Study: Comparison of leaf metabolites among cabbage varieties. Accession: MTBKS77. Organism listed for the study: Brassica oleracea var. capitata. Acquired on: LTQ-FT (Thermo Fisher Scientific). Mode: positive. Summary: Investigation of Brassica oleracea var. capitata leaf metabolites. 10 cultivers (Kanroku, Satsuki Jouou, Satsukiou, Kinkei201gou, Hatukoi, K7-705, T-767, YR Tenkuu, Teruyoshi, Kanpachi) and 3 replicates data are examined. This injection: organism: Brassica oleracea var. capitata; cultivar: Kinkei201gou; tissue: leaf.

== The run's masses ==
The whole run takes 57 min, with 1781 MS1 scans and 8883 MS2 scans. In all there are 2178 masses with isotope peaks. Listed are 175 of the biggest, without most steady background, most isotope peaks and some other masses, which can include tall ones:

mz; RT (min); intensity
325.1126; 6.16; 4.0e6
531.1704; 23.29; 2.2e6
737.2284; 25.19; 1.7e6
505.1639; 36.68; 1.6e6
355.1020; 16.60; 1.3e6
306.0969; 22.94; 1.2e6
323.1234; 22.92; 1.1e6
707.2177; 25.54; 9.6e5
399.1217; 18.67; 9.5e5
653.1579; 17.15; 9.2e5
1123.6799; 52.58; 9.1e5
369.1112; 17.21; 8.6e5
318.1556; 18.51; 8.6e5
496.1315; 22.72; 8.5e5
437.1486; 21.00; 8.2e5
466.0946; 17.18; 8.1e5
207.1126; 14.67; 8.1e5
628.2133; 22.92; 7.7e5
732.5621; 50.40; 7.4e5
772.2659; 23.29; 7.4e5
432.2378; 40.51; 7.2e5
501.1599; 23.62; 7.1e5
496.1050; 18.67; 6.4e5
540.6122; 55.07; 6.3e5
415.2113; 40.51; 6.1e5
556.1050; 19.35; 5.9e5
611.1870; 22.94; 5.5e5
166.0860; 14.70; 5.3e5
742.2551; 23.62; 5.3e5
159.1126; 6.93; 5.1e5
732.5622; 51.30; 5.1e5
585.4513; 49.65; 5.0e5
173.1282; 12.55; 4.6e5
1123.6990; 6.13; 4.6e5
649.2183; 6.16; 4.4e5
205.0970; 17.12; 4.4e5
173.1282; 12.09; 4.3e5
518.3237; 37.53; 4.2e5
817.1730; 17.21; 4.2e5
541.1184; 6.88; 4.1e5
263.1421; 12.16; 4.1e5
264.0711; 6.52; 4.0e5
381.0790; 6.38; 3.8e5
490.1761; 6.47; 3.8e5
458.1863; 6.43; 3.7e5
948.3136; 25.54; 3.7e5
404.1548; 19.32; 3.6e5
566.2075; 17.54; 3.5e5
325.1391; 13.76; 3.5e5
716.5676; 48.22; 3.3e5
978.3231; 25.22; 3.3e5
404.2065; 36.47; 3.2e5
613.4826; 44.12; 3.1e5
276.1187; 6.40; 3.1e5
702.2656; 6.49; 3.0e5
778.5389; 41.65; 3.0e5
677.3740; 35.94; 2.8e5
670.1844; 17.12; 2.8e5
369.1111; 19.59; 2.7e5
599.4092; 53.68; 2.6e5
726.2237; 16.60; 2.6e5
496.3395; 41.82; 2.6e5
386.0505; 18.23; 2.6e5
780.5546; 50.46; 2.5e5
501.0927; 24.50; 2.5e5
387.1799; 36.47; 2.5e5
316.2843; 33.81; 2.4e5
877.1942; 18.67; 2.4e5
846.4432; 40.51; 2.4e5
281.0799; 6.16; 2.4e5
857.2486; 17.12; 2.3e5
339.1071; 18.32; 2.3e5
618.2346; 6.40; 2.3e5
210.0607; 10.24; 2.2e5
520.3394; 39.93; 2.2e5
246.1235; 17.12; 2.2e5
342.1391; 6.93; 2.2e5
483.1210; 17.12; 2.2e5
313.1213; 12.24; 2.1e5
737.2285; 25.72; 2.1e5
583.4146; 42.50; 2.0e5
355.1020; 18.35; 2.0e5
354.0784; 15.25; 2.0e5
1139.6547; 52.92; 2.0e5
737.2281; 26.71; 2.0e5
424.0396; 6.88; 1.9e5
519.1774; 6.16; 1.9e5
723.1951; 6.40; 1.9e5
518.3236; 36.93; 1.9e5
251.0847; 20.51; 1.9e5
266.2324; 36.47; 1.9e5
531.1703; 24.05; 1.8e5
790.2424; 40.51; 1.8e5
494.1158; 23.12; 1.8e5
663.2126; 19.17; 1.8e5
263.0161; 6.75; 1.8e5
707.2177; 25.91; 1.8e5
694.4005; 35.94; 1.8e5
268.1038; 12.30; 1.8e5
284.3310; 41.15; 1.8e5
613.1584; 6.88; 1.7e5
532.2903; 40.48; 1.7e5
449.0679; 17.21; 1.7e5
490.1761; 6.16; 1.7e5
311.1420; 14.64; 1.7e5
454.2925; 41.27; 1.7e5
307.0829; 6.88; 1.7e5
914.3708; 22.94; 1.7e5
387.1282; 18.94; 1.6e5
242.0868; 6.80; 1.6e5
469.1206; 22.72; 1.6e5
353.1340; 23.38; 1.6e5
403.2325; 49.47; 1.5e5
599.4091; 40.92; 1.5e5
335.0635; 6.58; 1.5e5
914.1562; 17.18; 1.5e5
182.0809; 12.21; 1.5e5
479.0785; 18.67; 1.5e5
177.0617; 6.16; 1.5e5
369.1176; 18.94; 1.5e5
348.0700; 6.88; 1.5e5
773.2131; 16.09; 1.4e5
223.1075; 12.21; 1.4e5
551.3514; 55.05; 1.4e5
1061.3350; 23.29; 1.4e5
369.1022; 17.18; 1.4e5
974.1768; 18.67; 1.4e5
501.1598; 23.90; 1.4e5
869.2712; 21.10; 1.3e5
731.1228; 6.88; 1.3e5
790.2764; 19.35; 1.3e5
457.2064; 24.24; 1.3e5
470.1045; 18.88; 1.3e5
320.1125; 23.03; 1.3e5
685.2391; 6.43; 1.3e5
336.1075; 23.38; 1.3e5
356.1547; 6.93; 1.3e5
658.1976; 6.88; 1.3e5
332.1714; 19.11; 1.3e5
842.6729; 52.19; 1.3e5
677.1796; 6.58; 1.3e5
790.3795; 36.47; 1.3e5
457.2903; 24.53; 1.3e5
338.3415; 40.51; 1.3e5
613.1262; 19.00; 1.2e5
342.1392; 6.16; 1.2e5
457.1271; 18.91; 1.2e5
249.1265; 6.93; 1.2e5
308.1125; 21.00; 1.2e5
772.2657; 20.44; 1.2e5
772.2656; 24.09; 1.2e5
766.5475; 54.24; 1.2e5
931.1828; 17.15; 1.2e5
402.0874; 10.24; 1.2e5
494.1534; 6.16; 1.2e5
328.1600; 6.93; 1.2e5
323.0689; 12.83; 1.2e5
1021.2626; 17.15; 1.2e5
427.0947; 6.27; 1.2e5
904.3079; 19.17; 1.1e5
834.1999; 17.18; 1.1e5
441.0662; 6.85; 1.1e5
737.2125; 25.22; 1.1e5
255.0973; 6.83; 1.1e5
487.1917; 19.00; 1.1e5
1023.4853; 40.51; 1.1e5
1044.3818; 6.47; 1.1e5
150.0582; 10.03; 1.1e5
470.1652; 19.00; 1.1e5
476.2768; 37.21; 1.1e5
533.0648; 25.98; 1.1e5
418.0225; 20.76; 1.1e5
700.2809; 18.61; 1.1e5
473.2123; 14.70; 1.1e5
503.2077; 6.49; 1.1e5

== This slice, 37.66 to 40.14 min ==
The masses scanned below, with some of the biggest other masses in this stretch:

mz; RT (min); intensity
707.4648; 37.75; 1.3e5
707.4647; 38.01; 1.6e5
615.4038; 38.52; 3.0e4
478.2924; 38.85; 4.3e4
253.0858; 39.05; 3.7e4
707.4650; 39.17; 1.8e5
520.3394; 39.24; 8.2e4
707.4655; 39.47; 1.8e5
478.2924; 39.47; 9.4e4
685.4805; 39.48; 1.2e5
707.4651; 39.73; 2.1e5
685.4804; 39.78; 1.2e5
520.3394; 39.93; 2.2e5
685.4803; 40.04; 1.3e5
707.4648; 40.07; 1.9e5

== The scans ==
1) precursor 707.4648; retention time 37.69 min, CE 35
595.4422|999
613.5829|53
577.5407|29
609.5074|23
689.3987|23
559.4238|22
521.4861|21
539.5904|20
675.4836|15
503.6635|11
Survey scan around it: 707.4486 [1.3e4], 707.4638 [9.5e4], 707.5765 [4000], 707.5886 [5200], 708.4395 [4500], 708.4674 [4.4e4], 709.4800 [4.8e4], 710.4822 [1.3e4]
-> Best ion formula, uncertain: C40H68O8P+. A better scan would help confirm this. Much of the strong signal is not assigned to this ion.

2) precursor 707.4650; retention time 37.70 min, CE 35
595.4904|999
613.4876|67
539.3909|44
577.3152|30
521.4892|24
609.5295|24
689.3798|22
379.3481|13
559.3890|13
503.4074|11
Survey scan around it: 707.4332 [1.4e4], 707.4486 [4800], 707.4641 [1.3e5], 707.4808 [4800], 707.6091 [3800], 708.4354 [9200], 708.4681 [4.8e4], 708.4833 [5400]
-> Best ion formula, uncertain: C40H68O8P+. A better scan would help confirm this.

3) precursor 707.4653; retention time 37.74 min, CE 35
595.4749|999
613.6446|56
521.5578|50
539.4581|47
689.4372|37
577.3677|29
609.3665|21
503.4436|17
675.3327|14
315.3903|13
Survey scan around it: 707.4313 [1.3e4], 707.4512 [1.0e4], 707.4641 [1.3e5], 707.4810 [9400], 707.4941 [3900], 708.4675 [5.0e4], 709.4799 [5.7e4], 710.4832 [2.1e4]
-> Best ion formula, uncertain: C40H68O8P+. A better scan would help confirm this. (p = 0.73).
Ranked candidates for C40H67O8P [M+H]+:
CCC=CCC=CCC=CCC=CCC=CCCCCCC(=O)OC(COC(=O)CCCCCCCC=CCCCC)COP(=O)(O)OC 9%
CCC=CCC=CCC=CCC=CCCCCC(=O)OC(COC(=O)CCCCCCCC=CCC=CCCCCC)COP(=O)(O)OC 6%
CCC=CCC=CCC=CCCCCCCCCCC(=O)OC(COC(=O)CCCCCC=CCC=CCC=CCC)COP(=O)(O)OC 6%
CCC=CCC=CCC=CCCCCCCCC(=O)OCC(COP(=O)(O)OC)OC(=O)CCCCCCCC=CCC=CCC=CCC 5%
CCC=CCC=CCC=CCC=CCCCCCCC(=O)OC(COC(=O)CCCCCCCC=CCC=CCCC)COP(=O)(O)OC 5%
not listed 69%
Peaks:
595.4749 C39H63O4+
539.4581 C33H64O3P+

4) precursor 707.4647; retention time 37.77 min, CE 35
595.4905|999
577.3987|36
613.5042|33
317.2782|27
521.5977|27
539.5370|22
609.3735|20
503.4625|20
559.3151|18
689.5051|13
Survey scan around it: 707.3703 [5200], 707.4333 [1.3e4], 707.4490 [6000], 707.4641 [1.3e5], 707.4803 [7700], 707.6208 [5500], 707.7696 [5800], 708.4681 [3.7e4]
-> Best ion formula, uncertain: C40H68O8P+. A better scan would help confirm this.

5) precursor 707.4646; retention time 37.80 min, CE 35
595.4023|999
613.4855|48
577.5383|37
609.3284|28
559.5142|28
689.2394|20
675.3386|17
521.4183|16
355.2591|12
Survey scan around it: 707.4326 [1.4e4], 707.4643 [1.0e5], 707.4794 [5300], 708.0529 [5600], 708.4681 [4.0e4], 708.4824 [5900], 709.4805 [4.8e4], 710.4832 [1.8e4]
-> Best ion formula, uncertain: C40H68O8P+. A better scan would help confirm this.

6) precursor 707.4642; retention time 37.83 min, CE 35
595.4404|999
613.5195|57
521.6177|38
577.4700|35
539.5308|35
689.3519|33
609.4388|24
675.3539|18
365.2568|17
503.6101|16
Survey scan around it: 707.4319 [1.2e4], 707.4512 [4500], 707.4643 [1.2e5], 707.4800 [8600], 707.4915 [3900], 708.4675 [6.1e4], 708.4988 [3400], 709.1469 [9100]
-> Best ion formula, uncertain: C40H68O8P+. A better scan would help confirm this. (p = 0.73).
Ranked candidates for C40H67O8P [M+H]+:
CCC=CCC=CCC=CCC=CCC=CCCCCCC(=O)OC(COC(=O)CCCCCCCC=CCCCC)COP(=O)(O)OC 9%
CCC=CCC=CCC=CCC=CCCCCC(=O)OC(COC(=O)CCCCCCCC=CCC=CCCCCC)COP(=O)(O)OC 6%
CCC=CCC=CCC=CCCCCCCCCCC(=O)OC(COC(=O)CCCCCC=CCC=CCC=CCC)COP(=O)(O)OC 6%
CCC=CCC=CCC=CCCCCCCCC(=O)OCC(COP(=O)(O)OC)OC(=O)CCCCCCCC=CCC=CCC=CCC 5%
CCC=CCC=CCC=CCC=CCCCCCCC(=O)OC(COC(=O)CCCCCCCC=CCC=CCCC)COP(=O)(O)OC 5%
not listed 69%
Peaks:
595.4404 C38H59O5+

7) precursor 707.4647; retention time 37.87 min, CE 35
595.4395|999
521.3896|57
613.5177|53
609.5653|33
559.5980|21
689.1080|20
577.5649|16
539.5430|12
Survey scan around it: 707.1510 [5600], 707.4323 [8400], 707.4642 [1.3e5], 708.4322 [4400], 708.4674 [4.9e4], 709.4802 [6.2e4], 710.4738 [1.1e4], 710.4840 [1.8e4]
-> Best ion formula, uncertain: C40H68O8P+. A better scan would help confirm this. (p = 0.73).
Ranked candidates for C40H67O8P [M+H]+:
CCC=CCC=CCC=CCC=CCC=CCCCCCC(=O)OC(COC(=O)CCCCCCCC=CCCCC)COP(=O)(O)OC 9%
CCC=CCC=CCC=CCC=CCCCCC(=O)OC(COC(=O)CCCCCCCC=CCC=CCCCCC)COP(=O)(O)OC 6%
CCC=CCC=CCC=CCCCCCCCCCC(=O)OC(COC(=O)CCCCCC=CCC=CCC=CCC)COP(=O)(O)OC 6%
CCC=CCC=CCC=CCCCCCCCC(=O)OCC(COP(=O)(O)OC)OC(=O)CCCCCCCC=CCC=CCC=CCC 5%
CCC=CCC=CCC=CCC=CCCCCCCC(=O)OC(COC(=O)CCCCCCCC=CCC=CCCC)COP(=O)(O)OC 5%
not listed 69%
Peaks:
595.4395 C38H59O5+

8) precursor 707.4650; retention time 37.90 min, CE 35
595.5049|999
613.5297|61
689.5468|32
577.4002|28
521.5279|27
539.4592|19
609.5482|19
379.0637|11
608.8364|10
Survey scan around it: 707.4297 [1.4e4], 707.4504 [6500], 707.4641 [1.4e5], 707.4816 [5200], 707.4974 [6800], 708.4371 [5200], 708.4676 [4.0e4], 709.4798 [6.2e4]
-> Best ion formula, uncertain: C40H68O8P+. A better scan would help confirm this. Much of the strong signal is not assigned to this ion.

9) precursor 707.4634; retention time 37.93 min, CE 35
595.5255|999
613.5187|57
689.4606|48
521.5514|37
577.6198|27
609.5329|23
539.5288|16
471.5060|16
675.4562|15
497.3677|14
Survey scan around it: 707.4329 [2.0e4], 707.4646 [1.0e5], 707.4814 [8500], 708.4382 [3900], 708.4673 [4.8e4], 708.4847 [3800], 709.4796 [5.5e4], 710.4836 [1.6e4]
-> Best ion formula, uncertain: C40H68O8P+. A better scan would help confirm this. Much of the strong signal is not assigned to this ion.

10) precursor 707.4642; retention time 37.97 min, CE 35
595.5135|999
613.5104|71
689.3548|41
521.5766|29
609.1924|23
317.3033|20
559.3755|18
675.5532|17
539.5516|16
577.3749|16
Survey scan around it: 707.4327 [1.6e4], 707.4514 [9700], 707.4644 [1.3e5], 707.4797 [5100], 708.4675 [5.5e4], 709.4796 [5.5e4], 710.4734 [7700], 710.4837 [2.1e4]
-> Best ion formula, uncertain: C40H68O8P+. A better scan would help confirm this. Much of the strong signal is not assigned to this ion.

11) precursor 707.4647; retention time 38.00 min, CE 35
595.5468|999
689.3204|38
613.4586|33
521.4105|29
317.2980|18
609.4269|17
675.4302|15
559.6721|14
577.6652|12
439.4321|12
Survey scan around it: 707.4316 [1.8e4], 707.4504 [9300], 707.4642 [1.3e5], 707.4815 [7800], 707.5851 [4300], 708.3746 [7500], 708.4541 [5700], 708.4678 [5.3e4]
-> Best ion formula, uncertain: C40H68O8P+. A better scan would help confirm this. Much of the strong signal is not assigned to this ion.

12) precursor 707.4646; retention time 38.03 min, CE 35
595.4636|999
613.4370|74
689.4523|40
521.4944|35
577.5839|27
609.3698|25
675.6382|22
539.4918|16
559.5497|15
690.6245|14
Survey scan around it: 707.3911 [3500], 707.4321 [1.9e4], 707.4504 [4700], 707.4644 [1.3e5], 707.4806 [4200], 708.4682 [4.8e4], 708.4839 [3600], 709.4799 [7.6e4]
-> Best ion formula, uncertain: C40H68O8P+. A better scan would help confirm this. (p = 0.73).
Ranked candidates for C40H67O8P [M+H]+:
CCC=CCC=CCC=CCC=CCC=CCCCCCC(=O)OC(COC(=O)CCCCCCCC=CCCCC)COP(=O)(O)OC 9%
CCC=CCC=CCC=CCC=CCCCCC(=O)OC(COC(=O)CCCCCCCC=CCC=CCCCCC)COP(=O)(O)OC 6%
CCC=CCC=CCC=CCCCCCCCCCC(=O)OC(COC(=O)CCCCCC=CCC=CCC=CCC)COP(=O)(O)OC 6%
CCC=CCC=CCC=CCCCCCCCC(=O)OCC(COP(=O)(O)OC)OC(=O)CCCCCCCC=CCC=CCC=CCC 5%
CCC=CCC=CCC=CCC=CCCCCCCC(=O)OC(COC(=O)CCCCCCCC=CCC=CCCC)COP(=O)(O)OC 5%
not listed 69%
Peaks:
689.4523 C40H66O7P+ loss of H2O
613.4370 C38H62O4P+ loss of C2H6O4

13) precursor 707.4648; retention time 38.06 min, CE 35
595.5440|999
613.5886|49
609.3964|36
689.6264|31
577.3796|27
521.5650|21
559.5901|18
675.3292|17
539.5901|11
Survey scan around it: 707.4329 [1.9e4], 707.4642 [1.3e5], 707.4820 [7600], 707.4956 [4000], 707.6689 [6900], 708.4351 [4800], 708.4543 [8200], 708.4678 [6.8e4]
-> Best ion formula, uncertain: C40H68O8P+. A better scan would help confirm this. Much of the strong signal is not assigned to this ion.

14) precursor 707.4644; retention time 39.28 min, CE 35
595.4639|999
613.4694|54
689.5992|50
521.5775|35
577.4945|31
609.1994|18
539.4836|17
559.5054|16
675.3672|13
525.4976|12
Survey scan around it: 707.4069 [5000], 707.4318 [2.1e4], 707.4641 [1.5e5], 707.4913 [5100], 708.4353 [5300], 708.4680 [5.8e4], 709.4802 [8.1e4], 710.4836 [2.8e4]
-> Best ion formula, uncertain: C40H68O8P+. (p = 0.57).
Ranked candidates for C40H67O8P [M+H]+:
CCC=CCC=CCC=CCC=CCC=CCCCCCC(=O)OC(COC(=O)CCCCCCCC=CCCCC)COP(=O)(O)OC 16%
CCC=CCC=CCC=CCCCCCCCC(=O)OCC(COP(=O)(O)OC)OC(=O)CCCCCCCC=CCC=CCC=CCC 6%
CCC=CCC=CCC=CCCCCCCCCCC(=O)OC(COC(=O)CCCCCC=CCC=CCC=CCC)COP(=O)(O)OC 6%
CCC=CCC=CCC=CCC=CCCCCC(=O)OC(COC(=O)CCCCCCCC=CCC=CCCCCC)COP(=O)(O)OC 5%
CCC=CCC=CCC=CCC=CCCC(=O)OC(COC(=O)CCCCCCCCCC=CCC=CCCCCC)COP(=O)(O)OC 5%
not listed 62%

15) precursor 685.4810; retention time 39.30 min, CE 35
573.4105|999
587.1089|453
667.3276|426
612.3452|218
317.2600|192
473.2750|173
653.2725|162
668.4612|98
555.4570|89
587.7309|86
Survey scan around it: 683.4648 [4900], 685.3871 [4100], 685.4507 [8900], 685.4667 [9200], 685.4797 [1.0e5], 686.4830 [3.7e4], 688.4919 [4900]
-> Best ion formula, uncertain: C38H70O8P+. A better scan would help confirm this. Much of the strong signal is not assigned to this ion.

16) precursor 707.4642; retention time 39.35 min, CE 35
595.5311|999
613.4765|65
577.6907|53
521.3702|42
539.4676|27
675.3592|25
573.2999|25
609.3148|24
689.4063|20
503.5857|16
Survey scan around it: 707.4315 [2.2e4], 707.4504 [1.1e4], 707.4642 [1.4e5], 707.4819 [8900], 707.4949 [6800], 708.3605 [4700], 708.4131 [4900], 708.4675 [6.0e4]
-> Best ion formula, uncertain: C38H69NaO8P+. This ion alone may not settle the call. Much of the strong signal is not assigned to this ion.

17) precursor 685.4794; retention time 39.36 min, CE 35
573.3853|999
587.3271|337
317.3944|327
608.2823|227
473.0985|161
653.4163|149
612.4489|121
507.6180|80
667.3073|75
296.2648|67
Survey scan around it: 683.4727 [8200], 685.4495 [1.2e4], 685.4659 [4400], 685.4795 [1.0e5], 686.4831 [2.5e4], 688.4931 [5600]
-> Best ion formula, uncertain: C38H70O8P+. A better scan would help confirm this. Much of the strong signal is not assigned to this ion.

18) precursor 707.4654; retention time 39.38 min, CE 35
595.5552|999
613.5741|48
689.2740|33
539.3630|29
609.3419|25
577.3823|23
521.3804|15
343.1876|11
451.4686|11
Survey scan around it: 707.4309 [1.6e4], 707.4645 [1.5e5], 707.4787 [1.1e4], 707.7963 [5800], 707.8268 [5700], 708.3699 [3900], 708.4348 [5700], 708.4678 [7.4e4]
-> Best ion formula, uncertain: C38H69NaO8P+. This ion alone may not settle the call. Much of the strong signal is not assigned to this ion.

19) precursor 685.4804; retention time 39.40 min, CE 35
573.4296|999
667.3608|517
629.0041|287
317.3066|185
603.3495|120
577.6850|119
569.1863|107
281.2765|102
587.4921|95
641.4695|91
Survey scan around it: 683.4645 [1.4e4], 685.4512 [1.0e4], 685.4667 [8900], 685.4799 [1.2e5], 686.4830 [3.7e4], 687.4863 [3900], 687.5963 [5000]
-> Best ion formula, uncertain: C38H70O8P+. A better scan would help confirm this. Much of the strong signal is not assigned to this ion.

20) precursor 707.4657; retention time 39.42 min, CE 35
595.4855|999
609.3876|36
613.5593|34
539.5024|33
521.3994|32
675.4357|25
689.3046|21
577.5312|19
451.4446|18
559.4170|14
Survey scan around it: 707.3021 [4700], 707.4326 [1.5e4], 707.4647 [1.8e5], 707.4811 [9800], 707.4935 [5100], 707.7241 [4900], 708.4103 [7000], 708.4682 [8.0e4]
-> A weak lead: PA 35:3, C38H69O8P, [M+Na]+. This ion alone may not settle the call. (p = 0.61)

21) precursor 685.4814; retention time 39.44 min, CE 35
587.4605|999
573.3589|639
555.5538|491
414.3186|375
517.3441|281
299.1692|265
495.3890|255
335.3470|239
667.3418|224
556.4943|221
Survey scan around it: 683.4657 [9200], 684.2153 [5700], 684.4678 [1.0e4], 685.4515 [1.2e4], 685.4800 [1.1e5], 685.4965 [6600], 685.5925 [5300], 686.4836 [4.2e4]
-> Best ion formula, uncertain: C38H70O8P+. A better scan would help confirm this.

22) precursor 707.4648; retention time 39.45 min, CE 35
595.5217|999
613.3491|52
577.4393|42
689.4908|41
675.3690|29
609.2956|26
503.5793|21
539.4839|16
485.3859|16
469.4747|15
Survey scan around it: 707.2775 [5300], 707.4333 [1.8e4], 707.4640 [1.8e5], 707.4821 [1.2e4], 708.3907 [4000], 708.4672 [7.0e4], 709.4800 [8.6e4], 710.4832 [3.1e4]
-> Best ion formula, uncertain: C38H69NaO8P+. This ion alone may not settle the call. Much of the strong signal is not assigned to this ion.

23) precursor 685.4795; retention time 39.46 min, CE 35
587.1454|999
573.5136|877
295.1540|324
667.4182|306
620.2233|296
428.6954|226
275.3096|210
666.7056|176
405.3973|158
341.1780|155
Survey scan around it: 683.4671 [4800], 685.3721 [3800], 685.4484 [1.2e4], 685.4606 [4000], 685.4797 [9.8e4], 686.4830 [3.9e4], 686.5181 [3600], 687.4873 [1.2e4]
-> Best ion formula, uncertain: C38H70O8P+. A better scan would help confirm this. Much of the strong signal is not assigned to this ion.

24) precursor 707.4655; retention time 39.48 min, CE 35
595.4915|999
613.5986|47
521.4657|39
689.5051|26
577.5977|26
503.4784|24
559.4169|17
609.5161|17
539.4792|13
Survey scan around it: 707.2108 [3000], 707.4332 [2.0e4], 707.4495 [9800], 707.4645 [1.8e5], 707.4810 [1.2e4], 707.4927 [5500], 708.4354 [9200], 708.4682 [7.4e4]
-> Best ion formula, uncertain: C38H69NaO8P+. This ion alone may not settle the call.

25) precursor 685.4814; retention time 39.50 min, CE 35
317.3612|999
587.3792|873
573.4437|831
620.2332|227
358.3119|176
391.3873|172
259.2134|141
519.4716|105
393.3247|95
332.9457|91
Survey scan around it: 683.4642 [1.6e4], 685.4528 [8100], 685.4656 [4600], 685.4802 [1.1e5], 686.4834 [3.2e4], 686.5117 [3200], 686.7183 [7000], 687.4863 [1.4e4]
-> Best ion formula, uncertain: C38H70O8P+. A better scan would help confirm this. Much of the strong signal is not assigned to this ion.

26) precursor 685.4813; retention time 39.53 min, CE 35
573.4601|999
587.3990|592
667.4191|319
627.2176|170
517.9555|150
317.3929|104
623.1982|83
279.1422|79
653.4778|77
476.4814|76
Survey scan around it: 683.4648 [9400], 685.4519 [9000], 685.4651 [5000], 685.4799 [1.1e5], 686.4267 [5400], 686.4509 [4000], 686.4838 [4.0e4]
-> Best ion formula, uncertain: C38H70O8P+. A better scan would help confirm this. Much of the strong signal is not assigned to this ion.

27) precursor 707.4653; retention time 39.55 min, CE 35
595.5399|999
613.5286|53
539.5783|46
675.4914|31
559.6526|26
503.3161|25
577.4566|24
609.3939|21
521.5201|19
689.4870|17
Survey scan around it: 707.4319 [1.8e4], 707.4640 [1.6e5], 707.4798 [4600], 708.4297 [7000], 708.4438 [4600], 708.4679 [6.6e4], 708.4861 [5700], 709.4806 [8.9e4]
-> Best ion formula, uncertain: C38H69NaO8P+. This ion alone may not settle the call. Much of the strong signal is not assigned to this ion.

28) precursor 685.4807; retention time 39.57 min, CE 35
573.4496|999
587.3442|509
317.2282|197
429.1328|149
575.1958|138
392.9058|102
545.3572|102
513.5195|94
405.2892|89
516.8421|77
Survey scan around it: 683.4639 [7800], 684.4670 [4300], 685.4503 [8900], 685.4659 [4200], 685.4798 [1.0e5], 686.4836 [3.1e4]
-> A weak lead: PA 35:3, C38H69O8P, [M+H]+. A better scan would help confirm this. (p = 0.69).
Peaks:
573.4496 C36H61O5+
545.3572 C29H54O7P+
317.2282 C24H29+

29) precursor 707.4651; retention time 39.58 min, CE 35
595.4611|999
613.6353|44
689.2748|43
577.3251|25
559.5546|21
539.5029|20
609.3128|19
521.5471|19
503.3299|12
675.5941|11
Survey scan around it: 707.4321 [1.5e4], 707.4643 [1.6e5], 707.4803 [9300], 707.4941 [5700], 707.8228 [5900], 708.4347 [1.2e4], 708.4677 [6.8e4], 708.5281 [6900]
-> A weak lead: PA 35:3, C38H69O8P, [M+Na]+. This ion alone may not settle the call. (p = 0.62)

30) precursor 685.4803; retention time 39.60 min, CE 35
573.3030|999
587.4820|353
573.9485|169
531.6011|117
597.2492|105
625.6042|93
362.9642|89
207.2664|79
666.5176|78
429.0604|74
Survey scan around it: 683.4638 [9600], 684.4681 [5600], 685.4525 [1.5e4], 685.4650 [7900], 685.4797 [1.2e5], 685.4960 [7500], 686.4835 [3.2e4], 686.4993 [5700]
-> Best ion formula, uncertain: C38H70O8P+. A better scan would help confirm this. Much of the strong signal is not assigned to this ion.

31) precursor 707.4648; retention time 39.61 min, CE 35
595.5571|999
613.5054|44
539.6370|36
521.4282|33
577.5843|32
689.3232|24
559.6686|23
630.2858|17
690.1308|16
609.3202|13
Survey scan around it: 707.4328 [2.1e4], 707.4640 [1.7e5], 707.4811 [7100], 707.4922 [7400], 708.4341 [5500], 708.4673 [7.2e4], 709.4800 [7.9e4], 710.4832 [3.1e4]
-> Best ion formula, uncertain: C38H69NaO8P+. This ion alone may not settle the call. Much of the strong signal is not assigned to this ion.

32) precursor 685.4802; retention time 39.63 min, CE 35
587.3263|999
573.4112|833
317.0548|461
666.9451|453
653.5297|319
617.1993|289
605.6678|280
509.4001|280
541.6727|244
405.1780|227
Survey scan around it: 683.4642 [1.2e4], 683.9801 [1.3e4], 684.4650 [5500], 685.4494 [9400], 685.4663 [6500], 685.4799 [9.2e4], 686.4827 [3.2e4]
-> Best ion formula, uncertain: C38H70O8P+. A better scan would help confirm this. Much of the strong signal is not assigned to this ion.

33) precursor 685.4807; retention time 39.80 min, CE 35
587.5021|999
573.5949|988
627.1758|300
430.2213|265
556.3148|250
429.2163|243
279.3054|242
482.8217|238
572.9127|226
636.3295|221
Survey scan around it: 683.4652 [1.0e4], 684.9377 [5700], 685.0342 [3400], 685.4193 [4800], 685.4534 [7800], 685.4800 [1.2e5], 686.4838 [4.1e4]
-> A weak lead: PA 35:3, C38H69O8P, [M+H]+. Much of the strong signal is not assigned to this ion.

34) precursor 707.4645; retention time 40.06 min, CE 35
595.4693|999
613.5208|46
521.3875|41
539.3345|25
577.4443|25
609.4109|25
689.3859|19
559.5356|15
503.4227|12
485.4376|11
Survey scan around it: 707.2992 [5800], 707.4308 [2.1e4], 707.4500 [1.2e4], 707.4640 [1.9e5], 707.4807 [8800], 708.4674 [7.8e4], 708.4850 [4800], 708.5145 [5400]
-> Best ion formula, uncertain: C40H68O8P+. (p = 0.57).
Ranked candidates for C40H67O8P [M+H]+:
CCC=CCC=CCC=CCC=CCC=CCCCCCC(=O)OC(COC(=O)CCCCCCCC=CCCCC)COP(=O)(O)OC 16%
CCC=CCC=CCC=CCCCCCCCC(=O)OCC(COP(=O)(O)OC)OC(=O)CCCCCCCC=CCC=CCC=CCC 6%
CCC=CCC=CCC=CCCCCCCCCCC(=O)OC(COC(=O)CCCCCC=CCC=CCC=CCC)COP(=O)(O)OC 6%
CCC=CCC=CCC=CCC=CCCCCC(=O)OC(COC(=O)CCCCCCCC=CCC=CCCCCC)COP(=O)(O)OC 5%
CCC=CCC=CCC=CCC=CCCC(=O)OC(COC(=O)CCCCCCCCCC=CCC=CCCCCC)COP(=O)(O)OC 4%
not listed 63%

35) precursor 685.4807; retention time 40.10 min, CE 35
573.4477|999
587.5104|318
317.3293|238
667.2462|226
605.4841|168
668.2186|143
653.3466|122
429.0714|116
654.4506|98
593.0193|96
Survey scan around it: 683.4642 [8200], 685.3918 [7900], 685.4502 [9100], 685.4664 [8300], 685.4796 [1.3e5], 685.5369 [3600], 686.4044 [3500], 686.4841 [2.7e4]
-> A weak lead: PA 35:3, C38H69O8P, [M+H]+. Much of the strong signal is not assigned to this ion.

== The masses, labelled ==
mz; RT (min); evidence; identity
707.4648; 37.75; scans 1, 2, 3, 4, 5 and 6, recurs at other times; tentatively C40H68O8P+ (the spectrum may be mixed) (perhaps background, or a peak's tail)
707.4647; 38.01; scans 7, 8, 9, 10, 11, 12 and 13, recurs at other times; tentatively C40H68O8P+ (perhaps background, or a peak's tail)
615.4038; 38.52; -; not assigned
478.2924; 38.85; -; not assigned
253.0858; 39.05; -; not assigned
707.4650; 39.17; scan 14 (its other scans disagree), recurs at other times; tentatively C40H68O8P+ (perhaps background, or a peak's tail)
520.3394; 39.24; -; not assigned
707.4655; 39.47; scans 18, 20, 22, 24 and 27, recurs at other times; tentatively PA 35:3, C38H69O8P [M+Na]+ (perhaps background, or a peak's tail)
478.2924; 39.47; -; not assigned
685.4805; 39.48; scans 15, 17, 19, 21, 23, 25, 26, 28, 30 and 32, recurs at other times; tentatively PA 35:3, C38H69O8P [M+H]+ (perhaps background, or a peak's tail)
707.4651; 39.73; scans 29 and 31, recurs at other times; tentatively PA 35:3, C38H69O8P [M+Na]+ (perhaps background, or a peak's tail)
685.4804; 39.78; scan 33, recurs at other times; tentatively PA 35:3, C38H69O8P [M+H]+ (the spectrum may be mixed) (perhaps background, or a peak's tail)
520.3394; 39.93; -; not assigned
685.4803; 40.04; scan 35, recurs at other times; tentatively PA 35:3, C38H69O8P [M+H]+ (the spectrum may be mixed) (perhaps background, or a peak's tail)
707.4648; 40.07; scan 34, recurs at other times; tentatively C40H68O8P+ (perhaps background, or a peak's tail)